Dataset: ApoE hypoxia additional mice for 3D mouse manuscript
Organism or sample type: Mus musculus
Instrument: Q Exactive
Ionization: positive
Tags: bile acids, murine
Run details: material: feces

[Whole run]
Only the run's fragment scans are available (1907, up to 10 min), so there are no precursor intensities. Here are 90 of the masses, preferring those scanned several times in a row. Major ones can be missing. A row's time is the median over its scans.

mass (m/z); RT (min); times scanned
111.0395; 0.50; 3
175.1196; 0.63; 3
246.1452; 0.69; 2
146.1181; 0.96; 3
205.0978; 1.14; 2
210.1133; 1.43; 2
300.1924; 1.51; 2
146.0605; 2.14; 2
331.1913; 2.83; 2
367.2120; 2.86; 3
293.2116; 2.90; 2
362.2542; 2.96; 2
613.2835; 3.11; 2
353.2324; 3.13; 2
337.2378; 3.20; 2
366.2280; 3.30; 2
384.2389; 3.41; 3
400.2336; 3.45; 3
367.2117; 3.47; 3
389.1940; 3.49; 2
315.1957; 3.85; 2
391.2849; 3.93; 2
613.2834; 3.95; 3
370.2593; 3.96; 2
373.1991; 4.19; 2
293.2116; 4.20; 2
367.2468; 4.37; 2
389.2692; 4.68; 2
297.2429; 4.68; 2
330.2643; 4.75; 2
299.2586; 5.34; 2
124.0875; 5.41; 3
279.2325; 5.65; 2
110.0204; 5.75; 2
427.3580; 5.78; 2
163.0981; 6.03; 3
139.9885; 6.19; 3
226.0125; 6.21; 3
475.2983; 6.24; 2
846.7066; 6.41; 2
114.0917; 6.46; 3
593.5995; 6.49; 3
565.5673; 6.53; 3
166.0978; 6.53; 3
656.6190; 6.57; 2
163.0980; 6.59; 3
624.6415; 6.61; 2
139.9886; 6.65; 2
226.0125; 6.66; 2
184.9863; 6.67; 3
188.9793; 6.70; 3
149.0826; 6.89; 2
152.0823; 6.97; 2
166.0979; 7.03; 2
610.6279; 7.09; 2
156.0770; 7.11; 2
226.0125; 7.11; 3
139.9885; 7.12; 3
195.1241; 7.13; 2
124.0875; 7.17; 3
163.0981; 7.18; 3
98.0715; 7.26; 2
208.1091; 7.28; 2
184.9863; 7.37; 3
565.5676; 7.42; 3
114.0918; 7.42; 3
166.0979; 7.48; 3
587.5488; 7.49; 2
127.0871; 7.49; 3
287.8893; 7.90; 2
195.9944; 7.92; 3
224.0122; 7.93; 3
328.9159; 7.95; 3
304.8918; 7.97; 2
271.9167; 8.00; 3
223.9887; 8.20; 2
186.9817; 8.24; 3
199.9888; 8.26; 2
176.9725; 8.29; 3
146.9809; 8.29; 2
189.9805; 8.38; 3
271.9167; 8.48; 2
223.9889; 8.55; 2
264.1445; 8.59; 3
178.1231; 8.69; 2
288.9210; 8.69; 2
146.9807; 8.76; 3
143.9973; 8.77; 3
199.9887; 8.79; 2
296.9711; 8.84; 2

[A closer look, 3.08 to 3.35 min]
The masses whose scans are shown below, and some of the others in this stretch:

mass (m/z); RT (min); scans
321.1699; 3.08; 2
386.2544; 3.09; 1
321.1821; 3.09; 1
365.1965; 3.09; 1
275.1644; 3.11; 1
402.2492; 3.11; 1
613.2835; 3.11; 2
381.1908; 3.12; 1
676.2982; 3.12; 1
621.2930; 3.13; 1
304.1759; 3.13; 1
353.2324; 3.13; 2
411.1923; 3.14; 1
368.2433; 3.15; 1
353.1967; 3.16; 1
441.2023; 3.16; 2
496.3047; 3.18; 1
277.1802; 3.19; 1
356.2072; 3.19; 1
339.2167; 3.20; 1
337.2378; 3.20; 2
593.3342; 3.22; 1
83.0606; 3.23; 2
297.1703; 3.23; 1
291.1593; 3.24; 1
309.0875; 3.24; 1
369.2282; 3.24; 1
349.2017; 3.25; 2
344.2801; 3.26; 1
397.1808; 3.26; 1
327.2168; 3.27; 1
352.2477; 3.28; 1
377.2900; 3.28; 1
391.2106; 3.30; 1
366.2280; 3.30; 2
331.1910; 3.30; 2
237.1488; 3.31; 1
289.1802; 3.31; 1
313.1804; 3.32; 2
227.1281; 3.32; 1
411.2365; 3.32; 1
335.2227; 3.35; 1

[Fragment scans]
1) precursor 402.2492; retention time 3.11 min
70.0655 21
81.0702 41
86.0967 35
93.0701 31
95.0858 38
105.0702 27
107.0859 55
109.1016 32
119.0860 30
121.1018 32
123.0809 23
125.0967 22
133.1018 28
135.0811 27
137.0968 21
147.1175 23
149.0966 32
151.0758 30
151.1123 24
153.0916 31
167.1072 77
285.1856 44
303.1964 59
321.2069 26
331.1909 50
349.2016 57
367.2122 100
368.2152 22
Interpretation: The ion is C20H36NO7+.
Peak assignments: 81.0702: C6H9+ | 93.0701: C7H9+ | 95.0858: C7H11+ | 105.0702: C8H9+ | 107.0859: C8H11+ | 109.1016: C8H13+ | 119.0860: C9H11+ | 123.0809: C8H11O+ | 125.0967: C8H13O+ | 133.1018: C10H13+ | 135.0811: C9H11O+ | 137.0968: C9H13O+ | 147.1175: C11H15+ | 149.0966: C10H13O+ | 151.0758: C9H11O2+ | 151.1123: C10H15O+ | 153.0916: C9H13O2+ | 167.1072: C10H15O2+ | 285.1856: C19H25O2+ | 303.1964: C19H27O3+ | 321.2069: C19H29O4+ | 331.1909: C20H27O4+ | 349.2016: C20H29O5+ (2 H2O + NH3 lost) | 367.2122: C20H31O6+ (H2O + NH3 lost)

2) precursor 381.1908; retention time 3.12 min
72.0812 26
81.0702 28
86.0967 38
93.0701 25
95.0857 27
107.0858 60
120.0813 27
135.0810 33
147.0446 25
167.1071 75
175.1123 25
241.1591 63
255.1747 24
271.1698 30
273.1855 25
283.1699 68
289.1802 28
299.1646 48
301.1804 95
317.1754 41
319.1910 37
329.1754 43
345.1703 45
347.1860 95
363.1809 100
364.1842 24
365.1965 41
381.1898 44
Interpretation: Losses from the precursor: H2O to 363.1809, 2 H2O to 345.1703, CH2O2 + H2O to 317.1754. Low-mass fragments fit 135.0810 C9H11O+, 120.0813 C8H10N+, 107.0858 C8H11+, 95.0857 C7H11+, 93.0701 C7H9+, 86.0967 C5H12N+, 81.0702 C6H9+, 72.0812 C4H10N+. Possible markers: 120.0813 (phenylalanine immonium), 86.0967 (leucine or isoleucine immonium). No confident formula. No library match.

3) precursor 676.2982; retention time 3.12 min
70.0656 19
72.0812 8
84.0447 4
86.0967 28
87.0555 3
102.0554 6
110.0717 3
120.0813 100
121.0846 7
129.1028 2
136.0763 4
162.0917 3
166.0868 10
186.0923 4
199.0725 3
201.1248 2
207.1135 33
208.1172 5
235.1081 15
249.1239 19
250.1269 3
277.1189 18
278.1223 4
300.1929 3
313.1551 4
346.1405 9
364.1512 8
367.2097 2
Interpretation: C35H42N5O9+; most likely C35H41N5O9 as [M+H]+. No structure assigned. Class: Carboxylic acids and derivatives.
Structure candidates for C35H41N5O9 [M+H]+, most likely first: NC(Cc1ccccc1)C(=O)NC(CCC(=O)O)C(=O)NC(CO)C(=O)NC(Cc1ccccc1)C(=O)NC(Cc1ccccc1)C(=O)O (in silico): 19% | NC(CO)C(=O)NC(Cc1ccccc1)C(=O)NC(CCC(=O)O)C(=O)NC(Cc1ccccc1)C(=O)NC(Cc1ccccc1)C(=O)O (in silico): 3% | not listed: 78%
Peak assignments: 70.0656: C4H8N+ | 72.0812: C4H10N+ | 86.0967: C5H12N+ | 102.0554: C4H8NO2+ | 120.0813: C8H10N+ | 166.0868: C9H12NO2+ | 186.0923: C12H12NO+ | 207.1135: C11H15N2O2+ | 235.1081: C12H15N2O3+ | 249.1239: C13H17N2O3+ | 277.1189: C14H17N2O4+ | 346.1405: C17H20N3O5+ | 364.1512: C17H22N3O6+

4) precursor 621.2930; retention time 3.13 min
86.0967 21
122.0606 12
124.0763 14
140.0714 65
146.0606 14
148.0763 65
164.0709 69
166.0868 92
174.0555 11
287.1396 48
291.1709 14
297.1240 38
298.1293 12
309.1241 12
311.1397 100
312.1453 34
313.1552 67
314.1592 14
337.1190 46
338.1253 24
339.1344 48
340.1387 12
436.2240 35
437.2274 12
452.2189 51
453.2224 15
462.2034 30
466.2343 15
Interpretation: C33H41N4O8+; most likely C33H40N4O8 as [M+H]+. No structure assigned. Class: Tetrapyrroles and derivatives.
Peak assignments: 86.0967: C5H12N+ | 122.0606: C7H8NO+ | 124.0763: C7H10NO+ | 140.0714: C7H10NO2+ | 146.0606: C9H8NO+ | 148.0763: C9H10NO+ | 164.0709: C9H10NO2+ | 166.0868: C9H12NO2+ | 174.0555: C10H8NO2+ | 287.1396: C16H19N2O3+ | 291.1709: C16H23N2O3+ | 297.1240: C17H17N2O3+ | 309.1241: C18H17N2O3+ | 311.1397: C18H19N2O3+ | 313.1552: C18H21N2O3+ | 337.1190: C19H17N2O4+ | 338.1253: C16H20NO7+ | 339.1344: C19H19N2O4+ | 436.2240: C25H30N3O4+ | 452.2189: C25H30N3O5+ | 462.2034: C26H28N3O5+ | 466.2343: C26H32N3O5+

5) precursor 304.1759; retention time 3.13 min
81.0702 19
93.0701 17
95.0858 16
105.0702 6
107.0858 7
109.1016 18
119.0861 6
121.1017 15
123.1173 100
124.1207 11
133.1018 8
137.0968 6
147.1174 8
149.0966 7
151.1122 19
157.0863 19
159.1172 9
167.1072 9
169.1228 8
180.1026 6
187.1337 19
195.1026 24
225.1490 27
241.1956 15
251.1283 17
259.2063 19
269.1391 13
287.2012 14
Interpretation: C14H26NO6+; most likely C14H22O6 as [M+NH4]+. No structure assigned.
Peak assignments: 81.0702: C6H9+ | 93.0701: C7H9+ | 95.0858: C7H11+ | 105.0702: C8H9+ | 107.0858: C8H11+ | 109.1016: C8H13+ | 119.0861: C9H11+ | 123.1173: C9H15+ | 133.1018: C10H13+ | 137.0968: C9H13O+ | 147.1174: C11H15+ | 149.0966: C10H13O+ | 151.1122: C10H15O+ | 157.0863: C8H13O3+ | 159.1172: C12H15+ | 167.1072: C10H15O2+ | 169.1228: C10H17O2+ | 187.1337: C10H19O3+ | 195.1026: C11H15O3+ | 225.1490: C13H21O3+ (CH5NO3 lost) | 251.1283: C14H19O4+ (2 H2O + NH3 lost) | 269.1391: C14H21O5+ (H2O + NH3 lost)

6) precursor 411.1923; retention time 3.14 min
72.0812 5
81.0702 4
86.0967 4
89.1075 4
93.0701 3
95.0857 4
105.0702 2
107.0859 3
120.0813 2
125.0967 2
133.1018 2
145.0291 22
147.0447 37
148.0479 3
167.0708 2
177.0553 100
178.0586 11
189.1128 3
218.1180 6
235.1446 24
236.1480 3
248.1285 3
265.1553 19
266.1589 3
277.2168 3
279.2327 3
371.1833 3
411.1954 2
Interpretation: [M+H]+ of C23H26N2O5, probably COc1cc(C=CC(=O)NCCCCNC(=O)C=Cc2ccc(O)cc2)ccc1O. Class: Cinnamic acids and derivatives.
Structure candidates for C23H26N2O5 [M+H]+, most likely first: COc1cc(C=CC(=O)NCCCCNC(=O)C=Cc2ccc(O)cc2)ccc1O: 71% | Coumaroyl feruloylputrescine, COc1cc(C=CC(=O)N(CCCCN)C(=O)C=Cc2ccc(O)cc2)ccc1O: 4% | not listed: 25%
Peak assignments: 72.0812: C4H10N+ | 145.0291: C9H5O2+ | 147.0447: C9H7O2+ coumaroyl acylium | 177.0553: C10H9O3+ feruloyl acylium | 218.1180: C13H16NO2+ (piece *CCCCNC(=O)C=Cc1ccc(O)cc1) | 235.1446: C13H19N2O2+ (piece *NCCCCNC(=O)C=Cc1ccc(O)cc1) | 265.1553: C14H21N2O3+ | 411.1954: C23H27N2O5+ (precursor)

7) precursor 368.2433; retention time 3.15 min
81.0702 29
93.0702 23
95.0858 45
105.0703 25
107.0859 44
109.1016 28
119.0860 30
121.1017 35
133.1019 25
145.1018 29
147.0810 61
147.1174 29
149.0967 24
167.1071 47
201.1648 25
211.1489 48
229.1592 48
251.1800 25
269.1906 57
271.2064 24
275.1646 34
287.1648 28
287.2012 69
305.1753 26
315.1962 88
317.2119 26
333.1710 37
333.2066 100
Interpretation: Ion formula probably C20H34NO5+.
Peak assignments: 81.0702: C6H9+ | 93.0702: C7H9+ | 95.0858: C7H11+ | 105.0703: C8H9+ | 107.0859: C8H11+ | 109.1016: C8H13+ | 119.0860: C9H11+ | 133.1019: C10H13+ | 145.1018: C11H13+ | 147.0810: C10H11O+ | 147.1174: C11H15+ | 149.0967: C10H13O+ | 167.1071: C10H15O2+ | 201.1648: C15H21+ | 251.1800: C19H23+ | 269.1906: C19H25O+ | 271.2064: C19H27O+ | 275.1646: C17H23O3+ | 287.1648: C18H23O3+ | 287.2012: C19H27O2+ | 305.1753: C18H25O4+ | 315.1962: C20H27O3+ (2 H2O + NH3 lost) | 333.2066: C20H29O4+ (H2O + NH3 lost)

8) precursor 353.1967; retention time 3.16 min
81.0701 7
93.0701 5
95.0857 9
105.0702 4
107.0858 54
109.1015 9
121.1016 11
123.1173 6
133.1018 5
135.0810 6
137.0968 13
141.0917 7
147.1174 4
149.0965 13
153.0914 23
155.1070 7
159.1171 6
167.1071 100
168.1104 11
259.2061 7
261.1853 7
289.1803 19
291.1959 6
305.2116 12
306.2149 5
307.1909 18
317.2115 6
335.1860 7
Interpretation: The ion is C19H29O6+.
Peak assignments: 81.0701: C6H9+ | 93.0701: C7H9+ | 95.0857: C7H11+ | 105.0702: C8H9+ | 107.0858: C8H11+ | 109.1015: C8H13+ | 123.1173: C9H15+ | 133.1018: C10H13+ | 135.0810: C9H11O+ | 137.0968: C9H13O+ | 141.0917: C8H13O2+ | 147.1174: C11H15+ | 149.0965: C10H13O+ | 153.0914: C9H13O2+ | 155.1070: C9H15O2+ | 159.1171: C12H15+ | 167.1071: C10H15O2+ | 261.1853: C17H25O2+ (C2H4O4 lost) | 289.1803: C18H25O3+ (CH2O2 + H2O lost) | 291.1959: C18H27O3+ (CH2O3 lost) | 307.1909: C18H27O4+ (CH2O2 lost) | 335.1860: C19H27O5+ (H2O lost)

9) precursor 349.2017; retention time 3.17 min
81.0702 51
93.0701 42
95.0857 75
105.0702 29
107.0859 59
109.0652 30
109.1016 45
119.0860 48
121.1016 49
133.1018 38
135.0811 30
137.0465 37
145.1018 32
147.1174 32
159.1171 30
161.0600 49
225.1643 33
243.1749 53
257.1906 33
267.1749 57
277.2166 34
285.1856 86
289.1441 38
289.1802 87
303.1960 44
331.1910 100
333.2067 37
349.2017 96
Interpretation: The ion is C20H29O5+.
Peak assignments: 81.0702: C6H9+ | 93.0701: C7H9+ | 95.0857: C7H11+ | 105.0702: C8H9+ | 107.0859: C8H11+ | 109.0652: C7H9O+ | 109.1016: C8H13+ | 119.0860: C9H11+ | 133.1018: C10H13+ | 135.0811: C9H11O+ | 145.1018: C11H13+ | 147.1174: C11H15+ | 159.1171: C12H15+ | 161.0600: C10H9O2+ | 225.1643: C17H21+ | 243.1749: C17H23O+ | 257.1906: C18H25O+ (C2H4O4 lost) | 267.1749: C19H23O+ | 277.2166: C18H29O2+ (C2O3 lost) | 285.1856: C19H25O2+ (CH2O2 + H2O lost) | 289.1441: C17H21O4+ (C3H8O lost) | 289.1802: C18H25O3+ (C2H4O2 lost) | 303.1960: C19H27O3+ (CH2O2 lost) | 331.1910: C20H27O4+ (H2O lost) | 349.2017: C20H29O5+ (precursor)

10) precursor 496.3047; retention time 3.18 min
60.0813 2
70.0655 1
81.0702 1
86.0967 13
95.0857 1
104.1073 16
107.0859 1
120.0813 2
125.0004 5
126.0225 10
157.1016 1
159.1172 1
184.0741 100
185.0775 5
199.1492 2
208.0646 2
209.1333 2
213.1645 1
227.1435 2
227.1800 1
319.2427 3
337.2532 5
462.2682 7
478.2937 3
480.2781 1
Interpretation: C23H47NO8P+; most likely C23H46NO8P as [M+H]+. No structure assigned. Class: Glycerophospholipids.
Peak assignments: 86.0967: C5H12N+ | 104.1073: C5H14NO+ | 125.0004: C2H6O4P+ | 184.0741: C5H15NO4P+

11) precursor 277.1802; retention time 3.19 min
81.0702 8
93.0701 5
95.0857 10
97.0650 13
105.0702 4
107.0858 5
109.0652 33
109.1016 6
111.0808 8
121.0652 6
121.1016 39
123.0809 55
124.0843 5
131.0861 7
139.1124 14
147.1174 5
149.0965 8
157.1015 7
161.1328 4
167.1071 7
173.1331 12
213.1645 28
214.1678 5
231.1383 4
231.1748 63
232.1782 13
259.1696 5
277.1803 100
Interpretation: The ion is C17H25O3+.
Peak assignments: 81.0702: C6H9+ | 93.0701: C7H9+ | 95.0857: C7H11+ | 97.0650: C6H9O+ | 105.0702: C8H9+ | 107.0858: C8H11+ | 109.0652: C7H9O+ | 109.1016: C8H13+ | 111.0808: C7H11O+ | 121.0652: C8H9O+ | 123.0809: C8H11O+ | 131.0861: C10H11+ | 139.1124: C9H15O+ | 147.1174: C11H15+ | 149.0965: C10H13O+ | 157.1015: C12H13+ | 161.1328: C12H17+ | 167.1071: C10H15O2+ | 173.1331: C13H17+ | 213.1645: C16H21+ (CH2O2 + H2O lost) | 231.1383: C15H19O2+ (C2H6O lost) | 231.1748: C16H23O+ (CH2O2 lost) | 259.1696: C17H23O2+ (H2O lost) | 277.1803: C17H25O3+ (precursor)

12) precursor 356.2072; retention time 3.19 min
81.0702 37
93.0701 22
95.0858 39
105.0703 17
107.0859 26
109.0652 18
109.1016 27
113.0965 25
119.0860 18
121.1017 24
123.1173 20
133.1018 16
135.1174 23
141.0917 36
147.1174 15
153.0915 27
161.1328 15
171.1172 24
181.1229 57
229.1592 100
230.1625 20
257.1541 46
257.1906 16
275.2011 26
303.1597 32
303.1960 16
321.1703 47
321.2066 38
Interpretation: Ion formula probably C18H30NO6+. The call may need more than this one scan.
Peak assignments: 81.0702: C6H9+ | 93.0701: C7H9+ | 95.0858: C7H11+ | 105.0703: C8H9+ | 107.0859: C8H11+ | 109.0652: C7H9O+ | 109.1016: C8H13+ | 113.0965: C7H13O+ | 119.0860: C9H11+ | 123.1173: C9H15+ | 133.1018: C10H13+ | 135.1174: C10H15+ | 141.0917: C8H13O2+ | 147.1174: C11H15+ | 153.0915: C9H13O2+ | 161.1328: C12H17+ | 171.1172: C13H15+ | 181.1229: C11H17O2+ | 229.1592: C16H21O+ | 257.1541: C17H21O2+ | 303.1597: C18H23O4+ (2 H2O + NH3 lost) | 321.1703: C18H25O5+ (H2O + NH3 lost)

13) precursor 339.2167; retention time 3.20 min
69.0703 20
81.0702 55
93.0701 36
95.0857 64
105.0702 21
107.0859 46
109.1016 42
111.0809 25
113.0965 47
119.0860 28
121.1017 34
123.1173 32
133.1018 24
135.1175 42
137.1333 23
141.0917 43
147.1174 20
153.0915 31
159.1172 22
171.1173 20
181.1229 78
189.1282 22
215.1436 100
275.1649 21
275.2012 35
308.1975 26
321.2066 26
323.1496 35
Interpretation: Ion formula probably C19H31O5+.
Peak assignments: 69.0703: C5H9+ | 81.0702: C6H9+ | 93.0701: C7H9+ | 95.0857: C7H11+ | 105.0702: C8H9+ | 107.0859: C8H11+ | 109.1016: C8H13+ | 111.0809: C7H11O+ | 113.0965: C7H13O+ | 119.0860: C9H11+ | 123.1173: C9H15+ | 133.1018: C10H13+ | 135.1175: C10H15+ | 137.1333: C10H17+ | 141.0917: C8H13O2+ | 147.1174: C11H15+ | 153.0915: C9H13O2+ | 159.1172: C12H15+ | 171.1173: C13H15+ | 181.1229: C11H17O2+ | 189.1282: C13H17O+ | 275.1649: C17H23O3+ | 275.2012: C18H27O2+ (CH2O2 + H2O lost) | 321.2066: C19H29O4+ (H2O lost)

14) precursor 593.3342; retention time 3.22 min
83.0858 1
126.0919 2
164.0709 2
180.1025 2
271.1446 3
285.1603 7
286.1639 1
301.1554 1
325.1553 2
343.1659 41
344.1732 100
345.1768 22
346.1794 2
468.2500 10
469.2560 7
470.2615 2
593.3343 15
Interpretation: C33H45N4O6+; most likely C33H44N4O6 as [M+H]+. No structure assigned. Class: Tetrapyrroles and derivatives.
Structure candidates for C33H44N4O6 [M+H]+, most likely first: CCC1=C(C)C(Cc2[nH]c(C=C3N=C(CC4NC(=O)C(C)C4CC)C(C)=C3CCC(=O)O)c(CCC(=O)O)c2C)NC1=O (in silico): 16% | not listed: 84%
Peak assignments: 285.1603: C17H21N2O2+ | 343.1659: C19H23N2O4+ | 344.1732: C19H24N2O4+• | 468.2500: C26H34N3O5+ | 593.3343: C33H45N4O6+ (precursor)

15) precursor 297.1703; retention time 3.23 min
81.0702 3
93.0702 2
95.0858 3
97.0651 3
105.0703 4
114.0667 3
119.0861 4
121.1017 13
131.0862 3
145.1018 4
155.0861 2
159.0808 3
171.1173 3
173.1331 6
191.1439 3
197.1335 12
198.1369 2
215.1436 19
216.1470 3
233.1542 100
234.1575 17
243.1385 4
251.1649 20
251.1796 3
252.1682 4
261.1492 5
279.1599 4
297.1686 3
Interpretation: C16H25O5+; most likely C16H24O5 as [M+H]+. No structure assigned.
Peak assignments: 105.0703: C8H9+ | 119.0861: C9H11+ | 145.1018: C11H13+ | 173.1331: C13H17+ | 197.1335: C15H17+ | 215.1436: C15H19O+ | 233.1542: C15H21O2+ (CH2O2 + H2O lost) | 251.1649: C15H23O3+ (CH2O2 lost) | 261.1492: C16H21O3+ (2 H2O lost) | 297.1686: C16H25O5+ (precursor)

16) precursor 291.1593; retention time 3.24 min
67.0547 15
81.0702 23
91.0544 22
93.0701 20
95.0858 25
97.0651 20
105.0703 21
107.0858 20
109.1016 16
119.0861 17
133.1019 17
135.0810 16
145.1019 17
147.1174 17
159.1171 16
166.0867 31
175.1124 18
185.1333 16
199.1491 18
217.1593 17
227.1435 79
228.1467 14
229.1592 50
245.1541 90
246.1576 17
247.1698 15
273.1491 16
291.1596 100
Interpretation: The ion is C17H23O4+.
Peak assignments: 67.0547: C5H7+ | 81.0702: C6H9+ | 91.0544: C7H7+ | 93.0701: C7H9+ | 95.0858: C7H11+ | 97.0651: C6H9O+ | 105.0703: C8H9+ | 107.0858: C8H11+ | 109.1016: C8H13+ | 119.0861: C9H11+ | 133.1019: C10H13+ | 135.0810: C9H11O+ | 145.1019: C11H13+ | 147.1174: C11H15+ | 159.1171: C12H15+ | 175.1124: C12H15O+ | 185.1333: C14H17+ | 199.1491: C15H19+ (C2H4O4 lost) | 217.1593: C15H21O+ (C2H2O3 lost) | 227.1435: C16H19O+ (CH2O2 + H2O lost) | 229.1592: C16H21O+ (CH2O3 lost) | 245.1541: C16H21O2+ (CH2O2 lost) | 247.1698: C16H23O2+ (CO2 lost) | 273.1491: C17H21O3+ (H2O lost) | 291.1596: C17H23O4+ (precursor)

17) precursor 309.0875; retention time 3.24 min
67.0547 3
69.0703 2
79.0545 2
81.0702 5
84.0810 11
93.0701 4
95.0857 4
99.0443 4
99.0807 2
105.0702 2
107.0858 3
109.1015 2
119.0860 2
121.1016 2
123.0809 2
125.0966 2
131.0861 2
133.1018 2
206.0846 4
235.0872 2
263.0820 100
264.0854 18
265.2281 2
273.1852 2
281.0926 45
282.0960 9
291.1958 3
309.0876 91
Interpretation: [M+H]+ of C17H12N2O4, probably Flazin, O=C(O)c1cc2c([nH]c3ccccc32)c(-c2ccc(CO)o2)n1. Class: Harmala alkaloids.
Structure candidates for C17H12N2O4 [M+H]+, most likely first: Flazin, O=C(O)c1cc2c([nH]c3ccccc32)c(-c2ccc(CO)o2)n1: 78% | not listed: 22%
Peak assignments: 263.0820: C16H11N2O2+ (CH2O2 lost) | 281.0926: C16H13N2O3+ (CO lost) | 309.0876: C17H13N2O4+ (precursor)

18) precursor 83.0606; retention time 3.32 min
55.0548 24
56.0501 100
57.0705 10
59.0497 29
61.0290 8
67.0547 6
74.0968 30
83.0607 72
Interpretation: [M+H]+ of C4H6N2; best candidate, uncertain: Fomepizole, Cc1cn[nH]c1. Class: Azoles.
Structure candidates for C4H6N2 [M+H]+, most likely first: Fomepizole, Cc1cn[nH]c1: 63% | 4-methylimidazole, Cc1cnc[nH]1: 6% | not listed: 31%
Peak assignments: 56.0501: C3H6N+ (HCN lost) | 83.0607: C4H7N2+ (precursor)

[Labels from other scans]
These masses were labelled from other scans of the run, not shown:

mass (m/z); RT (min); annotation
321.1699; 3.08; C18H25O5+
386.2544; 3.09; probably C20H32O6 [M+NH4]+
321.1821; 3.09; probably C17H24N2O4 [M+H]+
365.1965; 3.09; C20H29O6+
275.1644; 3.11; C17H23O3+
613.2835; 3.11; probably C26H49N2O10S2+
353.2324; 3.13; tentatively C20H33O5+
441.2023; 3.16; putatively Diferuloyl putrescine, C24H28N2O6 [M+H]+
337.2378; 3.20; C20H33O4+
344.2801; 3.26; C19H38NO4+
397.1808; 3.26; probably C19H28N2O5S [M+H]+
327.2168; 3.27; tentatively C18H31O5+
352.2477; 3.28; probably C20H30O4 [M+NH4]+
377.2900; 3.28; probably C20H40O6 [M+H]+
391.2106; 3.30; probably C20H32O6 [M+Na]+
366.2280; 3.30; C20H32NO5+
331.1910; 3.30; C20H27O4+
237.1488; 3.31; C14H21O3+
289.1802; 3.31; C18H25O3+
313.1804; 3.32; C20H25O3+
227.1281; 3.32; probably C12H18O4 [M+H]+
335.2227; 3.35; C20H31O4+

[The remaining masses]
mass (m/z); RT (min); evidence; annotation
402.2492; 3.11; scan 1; C20H36NO7+
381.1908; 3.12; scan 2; unlabelled
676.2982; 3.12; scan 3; probably C35H41N5O9 [M+H]+
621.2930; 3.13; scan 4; probably C33H40N4O8 [M+H]+
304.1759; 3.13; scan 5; probably C14H22O6 [M+NH4]+
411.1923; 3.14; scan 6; likely COc1cc(C=CC(=O)NCCCCNC(=O)C=Cc2ccc(O)cc2)ccc1O, C23H26N2O5 [M+H]+
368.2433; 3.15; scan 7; tentatively C20H34NO5+
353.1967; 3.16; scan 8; C19H29O6+
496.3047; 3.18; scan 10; probably C23H46NO8P [M+H]+
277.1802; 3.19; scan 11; C17H25O3+
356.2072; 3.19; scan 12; tentatively C18H30NO6+
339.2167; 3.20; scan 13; tentatively C19H31O5+
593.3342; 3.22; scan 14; probably C33H44N4O6 [M+H]+
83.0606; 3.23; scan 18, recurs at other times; tentatively Fomepizole, C4H6N2 [M+H]+ (perhaps background, or a peak's tail)
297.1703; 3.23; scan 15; probably C16H24O5 [M+H]+
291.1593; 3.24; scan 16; C17H23O4+
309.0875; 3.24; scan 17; likely Flazin, C17H12N2O4 [M+H]+
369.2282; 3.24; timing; probably [M+H]+ of the molecule that gives 391.2106 (C20H32O6)
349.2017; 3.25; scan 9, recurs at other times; C20H29O5+ (perhaps background, or a peak's tail)
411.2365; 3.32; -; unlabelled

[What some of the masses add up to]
- At 3.30 min, 2 masses probably come from one molecule, C20H32O6: 391.2106 [M+Na]+ and 369.2282 [M+H]+.